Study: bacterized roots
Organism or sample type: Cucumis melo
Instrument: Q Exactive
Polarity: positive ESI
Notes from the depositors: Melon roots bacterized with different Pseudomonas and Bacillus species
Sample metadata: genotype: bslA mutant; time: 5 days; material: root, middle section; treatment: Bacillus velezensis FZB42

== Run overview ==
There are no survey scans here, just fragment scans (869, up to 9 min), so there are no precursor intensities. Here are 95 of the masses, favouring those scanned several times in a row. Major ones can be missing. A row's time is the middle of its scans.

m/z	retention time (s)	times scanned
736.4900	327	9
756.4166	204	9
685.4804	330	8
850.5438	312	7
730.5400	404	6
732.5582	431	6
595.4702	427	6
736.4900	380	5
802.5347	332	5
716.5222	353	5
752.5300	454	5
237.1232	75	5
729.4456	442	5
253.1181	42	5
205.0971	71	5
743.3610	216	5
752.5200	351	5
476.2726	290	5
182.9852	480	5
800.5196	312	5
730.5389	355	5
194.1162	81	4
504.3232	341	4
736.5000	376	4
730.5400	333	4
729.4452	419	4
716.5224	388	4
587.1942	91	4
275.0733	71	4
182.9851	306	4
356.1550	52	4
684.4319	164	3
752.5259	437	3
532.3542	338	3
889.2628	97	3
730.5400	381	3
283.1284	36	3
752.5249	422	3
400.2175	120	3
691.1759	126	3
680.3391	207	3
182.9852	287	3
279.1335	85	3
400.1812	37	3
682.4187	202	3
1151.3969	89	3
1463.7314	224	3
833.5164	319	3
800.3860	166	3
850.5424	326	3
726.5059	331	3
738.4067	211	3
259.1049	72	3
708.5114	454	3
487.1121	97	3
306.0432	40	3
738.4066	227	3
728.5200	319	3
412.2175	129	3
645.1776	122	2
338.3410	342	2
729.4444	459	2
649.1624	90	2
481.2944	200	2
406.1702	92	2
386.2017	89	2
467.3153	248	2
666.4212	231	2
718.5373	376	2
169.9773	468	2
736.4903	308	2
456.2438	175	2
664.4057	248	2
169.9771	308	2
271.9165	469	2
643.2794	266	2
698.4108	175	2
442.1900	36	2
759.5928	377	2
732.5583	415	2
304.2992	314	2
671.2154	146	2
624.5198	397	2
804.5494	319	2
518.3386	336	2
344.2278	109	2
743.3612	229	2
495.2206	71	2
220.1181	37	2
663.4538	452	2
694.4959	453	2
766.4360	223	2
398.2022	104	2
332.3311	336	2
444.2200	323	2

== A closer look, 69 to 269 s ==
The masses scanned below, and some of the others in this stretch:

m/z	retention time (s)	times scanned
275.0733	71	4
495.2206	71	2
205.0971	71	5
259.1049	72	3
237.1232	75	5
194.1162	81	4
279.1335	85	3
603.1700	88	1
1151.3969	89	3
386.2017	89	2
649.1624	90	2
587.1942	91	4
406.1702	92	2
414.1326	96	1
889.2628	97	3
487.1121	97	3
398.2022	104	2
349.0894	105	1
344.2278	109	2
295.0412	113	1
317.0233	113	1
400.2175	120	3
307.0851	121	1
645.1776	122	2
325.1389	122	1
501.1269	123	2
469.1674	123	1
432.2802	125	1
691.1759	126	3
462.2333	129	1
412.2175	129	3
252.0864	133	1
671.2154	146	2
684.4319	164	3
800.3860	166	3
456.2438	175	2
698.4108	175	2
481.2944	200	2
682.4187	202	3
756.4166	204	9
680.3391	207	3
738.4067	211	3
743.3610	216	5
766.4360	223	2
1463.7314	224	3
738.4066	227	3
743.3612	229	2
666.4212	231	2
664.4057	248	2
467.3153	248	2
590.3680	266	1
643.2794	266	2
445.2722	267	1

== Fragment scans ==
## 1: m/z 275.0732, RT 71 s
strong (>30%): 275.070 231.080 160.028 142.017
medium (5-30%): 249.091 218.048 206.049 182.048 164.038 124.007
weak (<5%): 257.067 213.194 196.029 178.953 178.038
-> Probably not a sample metabolite as such: calcium adduct ion, CaC15H13N3+.

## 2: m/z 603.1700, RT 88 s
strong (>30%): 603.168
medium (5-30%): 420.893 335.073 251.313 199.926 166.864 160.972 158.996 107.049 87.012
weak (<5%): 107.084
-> C27H32NaO14+; most likely C27H32O14 as [M+Na]+. No structure assigned.
Peak formulas, by exact mass:
- 107.049: C7H7O+
- 160.972: C4HO7+
- 335.073: C14H16NaO8+
- 603.168: precursor

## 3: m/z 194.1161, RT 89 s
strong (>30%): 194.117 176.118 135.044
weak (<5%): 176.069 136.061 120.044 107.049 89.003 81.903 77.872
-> Ion formula probably C11H16NO2+.
Peak formulas, by exact mass:
- 107.049: C7H7O+ (loss of C4H9NO)
- 135.044: C8H7O2+ (loss of C3H9N)
- 194.117: precursor

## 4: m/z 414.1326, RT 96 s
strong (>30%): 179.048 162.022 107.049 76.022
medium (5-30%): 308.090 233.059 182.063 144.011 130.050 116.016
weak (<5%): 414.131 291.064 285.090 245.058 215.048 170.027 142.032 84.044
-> [M+H]+ of C17H23N3O7S; a weak lead is S-(4-Hydroxybenzyl)glutathione, NC(CCC(=O)NC(CSCc1ccc(O)cc1)C(=O)NCC(=O)O)C(=O)O or something close to it. Likely class: Carboxylic acids and derivatives.
Peak formulas, by exact mass:
- 76.022: C2H6NS+
- 107.049: C7H7O+
- 116.016: C4H6NOS+
- 130.050: C5H8NO3+
- 144.011: C5H6NO2S+
- 162.022: C5H8NO3S+
- 182.063: C9H12NOS+
- 285.090: C12H17N2O4S+ (loss of C5H7NO3)
- 308.090: C10H18N3O6S+ (loss of C7H6O)
- 414.131: precursor
Possible structures for C17H23N3O7S [M+H]+ (probability):
- 0.17 S-(4-Hydroxybenzyl)glutathione, NC(CCC(=O)NC(CSCc1ccc(O)cc1)C(=O)NCC(=O)O)C(=O)O
- 0.03 NC(CCC(=O)NC(CSCc1ccccc1O)C(=O)NCC(=O)O)C(=O)O
- 0.80 other

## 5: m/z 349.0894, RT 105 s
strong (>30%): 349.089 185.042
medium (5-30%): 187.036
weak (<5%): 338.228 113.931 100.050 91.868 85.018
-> [M+Na]+ of C15H18O8; a weak lead is Coumaroyl Hexoside, O=C(C=Cc1ccc(O)cc1)OC1OC(CO)C(O)C(O)C1O or something close to it.
Peak formulas, by exact mass:
- 185.042: C6H10NaO5+ (loss of C9H8O3)
- 187.036: C9H8NaO3+ (loss of C6H10O5)
- 349.089: precursor

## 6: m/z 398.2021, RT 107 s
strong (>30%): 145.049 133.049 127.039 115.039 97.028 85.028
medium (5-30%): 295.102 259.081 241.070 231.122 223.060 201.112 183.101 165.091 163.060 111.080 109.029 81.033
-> [M+NH4]+ of C16H28O10; a weak lead is C=C(C)CCOC1OC(COC2OCC(O)C(O)C2O)C(O)C(O)C1O or something close to it. Likely class: Fatty Acyls.
Peak formulas, by exact mass:
- 81.033: C5H5O+
- 85.028: C4H5O2+
- 97.028: C5H5O2+
- 109.029: C6H5O2+
- 111.080: C7H11O+
- 115.039: C5H7O3+
- 127.039: C6H7O3+
- 133.049: C5H9O4+
- 145.049: C6H9O4+
- 163.060: C6H11O5+
- 165.091: C10H13O2+
- 183.101: C10H15O3+
- 201.112: C10H17O4+ (loss of C6H15NO6)
- 231.122: C11H19O5+ (loss of C5H13NO5)
- 295.102: C11H19O9+ (loss of C5H13NO)
Possible structures for C16H28O10 [M+NH4]+ (probability):
- 0.08 C=C(C)CCOC1OC(COC2OCC(O)C(O)C2O)C(O)C(O)C1O
- 0.05 C=C(C)CCOC1OC(COC2OC(CO)C(O)C2O)C(O)C(O)C1O
- 0.05 CCC=CCOC1OC(COC2OCC(O)C(O)C2O)C(O)C(O)C1O
- 0.82 other

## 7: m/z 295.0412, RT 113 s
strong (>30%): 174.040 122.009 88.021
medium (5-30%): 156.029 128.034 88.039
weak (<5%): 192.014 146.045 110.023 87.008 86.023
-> Ion formula probably C9H15N2O5S2+. This ion alone may not settle the call.
Peak formulas, by exact mass:
- 88.021: C3H6NS+
- 88.039: C3H6NO2+
- 128.034: C5H6NO3+ (loss of C4H9NO2S2)
- 156.029: C6H6NO4+ (loss of C3H9NOS2)

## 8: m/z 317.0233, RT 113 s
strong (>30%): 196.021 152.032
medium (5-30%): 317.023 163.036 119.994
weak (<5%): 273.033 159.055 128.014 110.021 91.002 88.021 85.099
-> Ion formula probably C9H14N2NaO5S2+. Likely class: Carboxylic acids and derivatives.
Peak formulas, by exact mass:
- 152.032: C5H7NNaO3+ (loss of C4H7NO2S2)
- 317.023: precursor

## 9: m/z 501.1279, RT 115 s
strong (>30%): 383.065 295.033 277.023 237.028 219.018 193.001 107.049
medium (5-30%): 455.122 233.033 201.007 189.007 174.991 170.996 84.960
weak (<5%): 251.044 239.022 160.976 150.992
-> Likely metal adduct ion.

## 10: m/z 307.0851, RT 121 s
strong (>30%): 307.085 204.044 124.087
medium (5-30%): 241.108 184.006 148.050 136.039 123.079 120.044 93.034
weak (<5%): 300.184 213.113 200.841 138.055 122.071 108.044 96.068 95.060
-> [M+H]+ of C13H14N4O3S, probably Cc1cc(C)nc(NS(=O)(=O)c2ccc(NC=O)cc2)n1. Likely class: Benzene and substituted derivatives.
Peak formulas, by exact mass:
- 93.034: C6H5O+
- 108.044: C6H6NO+ (loss of C7H9N3O2S)
- 120.044: C7H6NO+ (loss of C6H9N3O2S)
- 122.071: C6H8N3+ (loss of C7H7NO3S)
- 123.079: C6H9N3+•
- 124.087: C6H10N3+ (loss of C7H5NO3S)
- 136.039: C7H6NO2+ (loss of C6H9N3OS)
- 138.055: C7H8NO2+ (loss of C6H7N3OS)
- 148.050: C7H6N3O+ (loss of C6H9NO2S)
- 184.006: C7H6NO3S+ (loss of C6H9N3)
- 204.044: C6H10N3O3S+ (loss of C7H5N)
- 241.108: C13H13N4O+ (loss of H2O2S)
- 307.085: precursor
Possible structures for C13H14N4O3S [M+H]+ (probability):
- 0.73 Cc1cc(C)nc(NS(=O)(=O)c2ccc(NC=O)cc2)n1
- 0.27 other

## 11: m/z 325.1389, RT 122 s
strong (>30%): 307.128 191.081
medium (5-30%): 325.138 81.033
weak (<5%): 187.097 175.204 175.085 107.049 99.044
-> [M+H]+ of C15H20N2O6, probably Quinoxalinedione + 2Methyl +, Cc1cc2[nH]c(=O)c(=O)n(CC(O)C(O)C(O)CO)c2cc1C. Likely class: Diazanaphthalenes.
Peak formulas, by exact mass:
- 81.033: C5H5O+
- 107.049: C7H7O+
- 187.097: C9H15O4+ (loss of C6H6N2O2)
- 191.081: C10H11N2O2+ (loss of C5H10O4)
- 307.128: C15H19N2O5+ (loss of H2O)
- 325.138: precursor
Possible structures for C15H20N2O6 [M+H]+ (probability):
- 0.83 Quinoxalinedione + 2Methyl +, Cc1cc2[nH]c(=O)c(=O)n(CC(O)C(O)C(O)CO)c2cc1C
- 0.17 other

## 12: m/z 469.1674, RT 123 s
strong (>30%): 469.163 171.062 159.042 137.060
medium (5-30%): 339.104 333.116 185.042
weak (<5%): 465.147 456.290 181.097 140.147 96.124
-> Likely CCC(C)(O)C(O)C(=O)OCc1ccc(OC2OC(CO)C(O)C(O)C2O)c(OC)c1 or a close isomer (C20H30O11, [M+Na]+). Likely class: Organooxygen compounds.
Peak formulas, by exact mass:
- 137.060: C8H9O2+
- 159.042: C8H8NaO2+
- 171.062: C6H12NaO4+
- 185.042: C6H10NaO5+
- 333.116: C12H22NaO9+ (loss of C8H8O2)
- 339.104: C14H20NaO8+ (loss of C6H10O3)
- 469.163: precursor
Possible structures for C20H30O11 [M+Na]+ (probability):
- 0.23 CCC(C)(O)C(O)C(=O)OCc1ccc(OC2OC(CO)C(O)C(O)C2O)c(OC)c1
- 0.77 other

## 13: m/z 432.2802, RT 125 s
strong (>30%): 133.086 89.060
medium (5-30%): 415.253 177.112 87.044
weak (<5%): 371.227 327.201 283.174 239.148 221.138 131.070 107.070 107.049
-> [M+NH4]+ of C18H38O10, probably Nonaethylene glycol, OCCOCCOCCOCCOCCOCCOCCOCCOCCO. Likely class: Organooxygen compounds.
Peak formulas, by exact mass:
- 87.044: C4H7O2+
- 89.060: C4H9O2+
- 133.086: C6H13O3+
- 177.112: C8H17O4+
- 415.253: C18H39O10+ (loss of NH3)
Possible structures for C18H38O10 [M+NH4]+ (probability):
- 0.88 Nonaethylene glycol, OCCOCCOCCOCCOCCOCCOCCOCCOCCO
- 0.12 other

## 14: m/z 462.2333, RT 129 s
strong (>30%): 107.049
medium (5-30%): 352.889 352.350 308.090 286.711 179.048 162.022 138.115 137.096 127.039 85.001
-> C21H36NO10+; most likely C21H32O10 as [M+NH4]+. No structure assigned. This scan alone may not settle the call.
Peak formulas, by exact mass:
- 107.049: C7H7O+
- 127.039: C6H7O3+
- 137.096: C9H13O+

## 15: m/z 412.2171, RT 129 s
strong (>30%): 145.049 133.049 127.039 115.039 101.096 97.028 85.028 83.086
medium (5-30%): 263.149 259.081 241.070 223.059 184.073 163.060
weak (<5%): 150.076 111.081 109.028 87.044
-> Likely 3-Hexenylvicianoside, CCC=CCCOC1OC(COC2OCC(O)C(O)C2O)C(O)C(O)C1O or a close isomer (C17H30O10, [M+NH4]+). Likely class: Fatty Acyls.
Peak formulas, by exact mass:
- 83.086: C6H11+
- 85.028: C4H5O2+
- 87.044: C4H7O2+
- 97.028: C5H5O2+
- 101.096: C6H13O+
- 115.039: C5H7O3+
- 127.039: C6H7O3+
- 133.049: C5H9O4+
- 145.049: C6H9O4+
- 163.060: C6H11O5+
- 223.059: C11H11O5+
- 263.149: C12H23O6+ (loss of C5H11NO4)
Possible structures for C17H30O10 [M+NH4]+ (probability):
- 0.40 3-Hexenylvicianoside, CCC=CCCOC1OC(COC2OCC(O)C(O)C2O)C(O)C(O)C1O
- 0.09 CCC=CCCOC1OC(COC2OC(CO)C(O)C2O)C(O)C(O)C1O
- 0.04 CCC=CCCOC1OC(COC2OCC(O)(CO)C2O)C(O)C(O)C1O
- 0.47 other

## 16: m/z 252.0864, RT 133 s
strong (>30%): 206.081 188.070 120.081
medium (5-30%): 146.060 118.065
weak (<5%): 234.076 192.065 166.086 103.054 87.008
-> [M+H]+ of C12H13NO5, probably n-carboxyacetyl-d-phenylalanine, O=C(O)CC(=O)NC(Cc1ccccc1)C(=O)O. Likely class: Carboxylic acids and derivatives.
Peak formulas, by exact mass:
- 118.065: C8H8N+ (loss of C4H6O5)
- 120.081: C8H10N+ phenylalanine immonium
- 146.060: C9H8NO+ (loss of C3H6O4)
- 188.070: C11H10NO2+ (loss of CH2O2 + H2O)
- 206.081: C11H12NO3+ (loss of CH2O2)
Possible structures for C12H13NO5 [M+H]+ (probability):
- 0.75 n-carboxyacetyl-d-phenylalanine, O=C(O)CC(=O)NC(Cc1ccccc1)C(=O)O
- 0.25 other

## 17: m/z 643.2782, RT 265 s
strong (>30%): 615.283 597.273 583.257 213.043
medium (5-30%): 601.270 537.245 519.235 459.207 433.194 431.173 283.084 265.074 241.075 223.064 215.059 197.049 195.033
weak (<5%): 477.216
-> Mass differences fit CO to 615.283, CH2O2 to 597.273, C2H4O2 to 583.257. No formula scored well. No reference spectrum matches.

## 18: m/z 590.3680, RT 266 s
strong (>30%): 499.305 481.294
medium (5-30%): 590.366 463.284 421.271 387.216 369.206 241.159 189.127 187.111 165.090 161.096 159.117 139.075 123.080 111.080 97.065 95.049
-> [M+NH4]+ of C33H48O8; best candidate, uncertain: CCC(=O)OC(C)(C)C=CC(=O)C(C)(O)C1C(O)CC2(C)C3CC=C4C(CC(O)C(=O)C4(C)C)C3(C)C(=O)CC12C.
Peak formulas, by exact mass:
- 95.049: C6H7O+
- 97.065: C6H9O+
- 111.080: C7H11O+
- 123.080: C8H11O+
- 139.075: C8H11O2+
- 159.117: C12H15+
- 161.096: C11H13O+
- 165.090: C10H13O2+
- 187.111: C13H15O+
- 189.127: C13H17O+
- 241.159: C17H21O+
- 369.206: C23H29O4+
- 387.216: C23H31O5+
- 463.284: C30H39O4+
- 481.294: C30H41O5+
- 499.305: C30H43O6+ (loss of C3H9NO2)
- 590.366: precursor
Possible structures for C33H48O8 [M+NH4]+ (probability):
- 0.62 CCC(=O)OC(C)(C)C=CC(=O)C(C)(O)C1C(O)CC2(C)C3CC=C4C(CC(O)C(=O)C4(C)C)C3(C)C(=O)CC12C
- 0.38 other

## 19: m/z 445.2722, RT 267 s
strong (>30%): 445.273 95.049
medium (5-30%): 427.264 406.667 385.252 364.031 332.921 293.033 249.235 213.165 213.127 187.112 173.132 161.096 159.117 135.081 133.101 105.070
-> Ion formula probably C30H37O3+. This scan alone may not settle the call.
Peak formulas, by exact mass:
- 95.049: C6H7O+
- 105.070: C8H9+
- 133.101: C10H13+
- 135.081: C9H11O+
- 159.117: C12H15+
- 161.096: C11H13O+
- 173.132: C13H17+
- 187.112: C13H15O+
- 213.127: C15H17O+
- 385.252: C28H33O+ (loss of C2H4O2)
- 427.264: C30H35O2+ (loss of H2O)
- 445.273: precursor

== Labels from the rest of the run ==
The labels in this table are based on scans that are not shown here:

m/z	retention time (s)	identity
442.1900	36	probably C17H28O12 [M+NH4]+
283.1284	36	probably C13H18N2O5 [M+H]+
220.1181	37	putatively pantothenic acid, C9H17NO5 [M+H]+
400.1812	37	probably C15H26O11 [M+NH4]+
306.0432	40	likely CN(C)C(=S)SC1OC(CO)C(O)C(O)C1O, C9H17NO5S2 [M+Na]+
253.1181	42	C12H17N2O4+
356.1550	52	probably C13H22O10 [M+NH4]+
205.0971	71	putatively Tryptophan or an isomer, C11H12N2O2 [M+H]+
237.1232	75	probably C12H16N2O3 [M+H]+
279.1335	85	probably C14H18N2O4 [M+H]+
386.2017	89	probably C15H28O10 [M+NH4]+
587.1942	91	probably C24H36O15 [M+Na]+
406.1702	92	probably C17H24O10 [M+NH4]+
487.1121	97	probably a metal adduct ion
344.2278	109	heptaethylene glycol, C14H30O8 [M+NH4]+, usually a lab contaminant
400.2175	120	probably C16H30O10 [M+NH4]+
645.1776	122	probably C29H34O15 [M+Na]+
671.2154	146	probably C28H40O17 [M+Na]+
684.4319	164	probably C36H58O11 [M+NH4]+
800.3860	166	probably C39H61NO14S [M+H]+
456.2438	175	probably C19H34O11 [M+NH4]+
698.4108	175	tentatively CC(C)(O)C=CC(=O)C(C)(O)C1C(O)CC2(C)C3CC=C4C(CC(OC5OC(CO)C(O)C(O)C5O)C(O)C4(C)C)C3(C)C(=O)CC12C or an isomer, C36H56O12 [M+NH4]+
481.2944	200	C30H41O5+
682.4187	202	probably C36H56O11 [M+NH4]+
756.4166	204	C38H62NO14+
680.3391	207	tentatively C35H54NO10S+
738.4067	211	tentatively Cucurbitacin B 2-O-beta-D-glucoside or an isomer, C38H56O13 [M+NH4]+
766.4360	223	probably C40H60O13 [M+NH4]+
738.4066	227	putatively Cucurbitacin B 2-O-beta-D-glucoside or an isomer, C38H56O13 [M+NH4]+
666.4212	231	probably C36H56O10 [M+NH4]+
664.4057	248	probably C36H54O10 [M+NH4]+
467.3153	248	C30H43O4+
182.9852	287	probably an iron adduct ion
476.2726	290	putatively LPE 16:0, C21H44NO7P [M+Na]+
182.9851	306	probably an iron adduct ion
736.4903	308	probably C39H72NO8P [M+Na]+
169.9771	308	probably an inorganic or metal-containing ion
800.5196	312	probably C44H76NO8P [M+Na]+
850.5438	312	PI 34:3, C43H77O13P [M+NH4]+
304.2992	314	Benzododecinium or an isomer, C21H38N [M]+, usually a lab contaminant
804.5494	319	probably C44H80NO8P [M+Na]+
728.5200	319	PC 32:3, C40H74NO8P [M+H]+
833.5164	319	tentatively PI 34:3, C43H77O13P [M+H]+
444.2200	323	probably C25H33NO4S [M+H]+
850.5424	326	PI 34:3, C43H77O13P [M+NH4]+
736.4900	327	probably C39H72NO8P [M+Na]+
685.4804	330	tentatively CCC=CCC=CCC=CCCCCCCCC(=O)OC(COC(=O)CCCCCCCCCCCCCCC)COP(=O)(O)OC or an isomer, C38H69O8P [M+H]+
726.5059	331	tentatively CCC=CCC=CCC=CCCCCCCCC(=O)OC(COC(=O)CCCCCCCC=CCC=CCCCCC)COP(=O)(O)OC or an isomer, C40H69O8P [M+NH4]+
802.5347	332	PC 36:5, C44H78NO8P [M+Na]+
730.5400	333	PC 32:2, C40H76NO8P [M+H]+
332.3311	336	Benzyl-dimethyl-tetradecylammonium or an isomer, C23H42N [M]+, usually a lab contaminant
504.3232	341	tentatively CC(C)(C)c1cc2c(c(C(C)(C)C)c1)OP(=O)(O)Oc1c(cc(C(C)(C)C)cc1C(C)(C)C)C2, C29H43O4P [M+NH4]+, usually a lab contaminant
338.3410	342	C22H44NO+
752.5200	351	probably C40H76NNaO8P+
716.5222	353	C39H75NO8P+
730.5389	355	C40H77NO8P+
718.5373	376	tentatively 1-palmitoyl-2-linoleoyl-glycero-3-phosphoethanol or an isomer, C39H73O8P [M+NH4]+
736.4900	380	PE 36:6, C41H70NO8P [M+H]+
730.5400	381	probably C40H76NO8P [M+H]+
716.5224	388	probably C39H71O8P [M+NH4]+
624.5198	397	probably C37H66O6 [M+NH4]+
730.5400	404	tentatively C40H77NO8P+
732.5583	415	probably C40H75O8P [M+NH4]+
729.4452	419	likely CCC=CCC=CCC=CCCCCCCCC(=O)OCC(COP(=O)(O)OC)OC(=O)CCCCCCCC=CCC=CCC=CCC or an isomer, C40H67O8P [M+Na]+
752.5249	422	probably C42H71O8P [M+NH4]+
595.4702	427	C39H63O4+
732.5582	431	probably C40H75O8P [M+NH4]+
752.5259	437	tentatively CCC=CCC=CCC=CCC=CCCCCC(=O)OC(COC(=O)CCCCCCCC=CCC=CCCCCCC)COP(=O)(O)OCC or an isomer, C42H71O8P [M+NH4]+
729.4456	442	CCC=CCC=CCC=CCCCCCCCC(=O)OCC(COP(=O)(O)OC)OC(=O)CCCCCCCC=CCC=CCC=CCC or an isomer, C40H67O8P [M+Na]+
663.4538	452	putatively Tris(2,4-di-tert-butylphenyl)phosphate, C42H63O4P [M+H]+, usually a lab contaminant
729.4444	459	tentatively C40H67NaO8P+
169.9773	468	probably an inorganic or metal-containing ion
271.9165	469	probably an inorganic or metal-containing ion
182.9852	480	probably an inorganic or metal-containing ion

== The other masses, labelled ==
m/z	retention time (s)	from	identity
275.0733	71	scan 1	probably a calcium adduct ion
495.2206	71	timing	probably [2M+Na]+ of the molecule that gives 237.1232 (C12H16N2O3)
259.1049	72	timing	probably [M+Na]+ of the molecule that gives 237.1232 (C12H16N2O3)
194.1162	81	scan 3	tentatively C11H16NO2+
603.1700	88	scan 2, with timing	probably C27H32O14 [M+Na]+, though it may just be [M+K]+ of the molecule that gives 587.1942 (C24H36O15)
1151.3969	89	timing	probably [2M+Na]+ of the molecule that gives 587.1942 (C24H36O15)
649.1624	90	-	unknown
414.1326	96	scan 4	tentatively S-(4-Hydroxybenzyl)glutathione or an isomer, C17H23N3O7S [M+H]+
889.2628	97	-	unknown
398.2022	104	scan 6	tentatively C=C(C)CCOC1OC(COC2OCC(O)C(O)C2O)C(O)C(O)C1O or an isomer, C16H28O10 [M+NH4]+
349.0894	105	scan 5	tentatively Coumaroyl Hexoside or an isomer, C15H18O8 [M+Na]+
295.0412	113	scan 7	tentatively C9H15N2O5S2+
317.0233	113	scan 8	tentatively C9H14N2NaO5S2+
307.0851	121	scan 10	likely Cc1cc(C)nc(NS(=O)(=O)c2ccc(NC=O)cc2)n1, C13H14N4O3S [M+H]+
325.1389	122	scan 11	likely Quinoxalinedione + 2Methyl +, C15H20N2O6 [M+H]+
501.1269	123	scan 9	probably a metal adduct ion
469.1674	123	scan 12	likely CCC(C)(O)C(O)C(=O)OCc1ccc(OC2OC(CO)C(O)C(O)C2O)c(OC)c1 or an isomer, C20H30O11 [M+Na]+
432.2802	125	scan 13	likely Nonaethylene glycol, C18H38O10 [M+NH4]+, usually a lab contaminant
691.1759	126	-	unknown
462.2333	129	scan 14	probably C21H32O10 [M+NH4]+
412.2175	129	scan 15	likely 3-Hexenylvicianoside or an isomer, C17H30O10 [M+NH4]+
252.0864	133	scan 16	likely n-carboxyacetyl-d-phenylalanine, C12H13NO5 [M+H]+
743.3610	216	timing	probably [M+Na]+ of the molecule that gives 738.4067 (tentatively Cucurbitacin B 2-O-beta-D-glucoside or an isomer)
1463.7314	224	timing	probably [2M+Na]+ of the molecule that gives 738.4066 (putatively Cucurbitacin B 2-O-beta-D-glucoside or an isomer)
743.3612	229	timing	probably [M+Na]+ of the molecule that gives 738.4066 (putatively Cucurbitacin B 2-O-beta-D-glucoside or an isomer)
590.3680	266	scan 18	tentatively CCC(=O)OC(C)(C)C=CC(=O)C(C)(O)C1C(O)CC2(C)C3CC=C4C(CC(O)C(=O)C4(C)C)C3(C)C(=O)CC12C, C33H48O8 [M+NH4]+
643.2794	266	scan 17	unknown
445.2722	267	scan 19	tentatively C30H37O3+
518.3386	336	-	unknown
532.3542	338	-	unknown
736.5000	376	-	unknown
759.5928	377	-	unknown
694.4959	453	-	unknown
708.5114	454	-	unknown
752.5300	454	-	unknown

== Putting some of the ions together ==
- At 75 s, 3 masses probably come from one molecule, C12H16N2O3: 237.1232 [M+H]+, 259.1049 [M+Na]+ and 495.2206 [2M+Na]+.
- At 91 s, 2 masses probably come from one molecule, C24H36O15: 587.1942 [M+Na]+ and 1151.3969 [2M+Na]+.
- At 211 s, 2 masses probably come from one molecule, tentatively Cucurbitacin B 2-O-beta-D-glucoside or an isomer (C38H56O13): 738.4067 [M+NH4]+ and 743.3610 [M+Na]+.
- At 227 s, 3 masses probably come from one molecule, putatively Cucurbitacin B 2-O-beta-D-glucoside or an isomer (C38H56O13): 738.4066 [M+NH4]+, 743.3612 [M+Na]+ and 1463.7314 [2M+Na]+.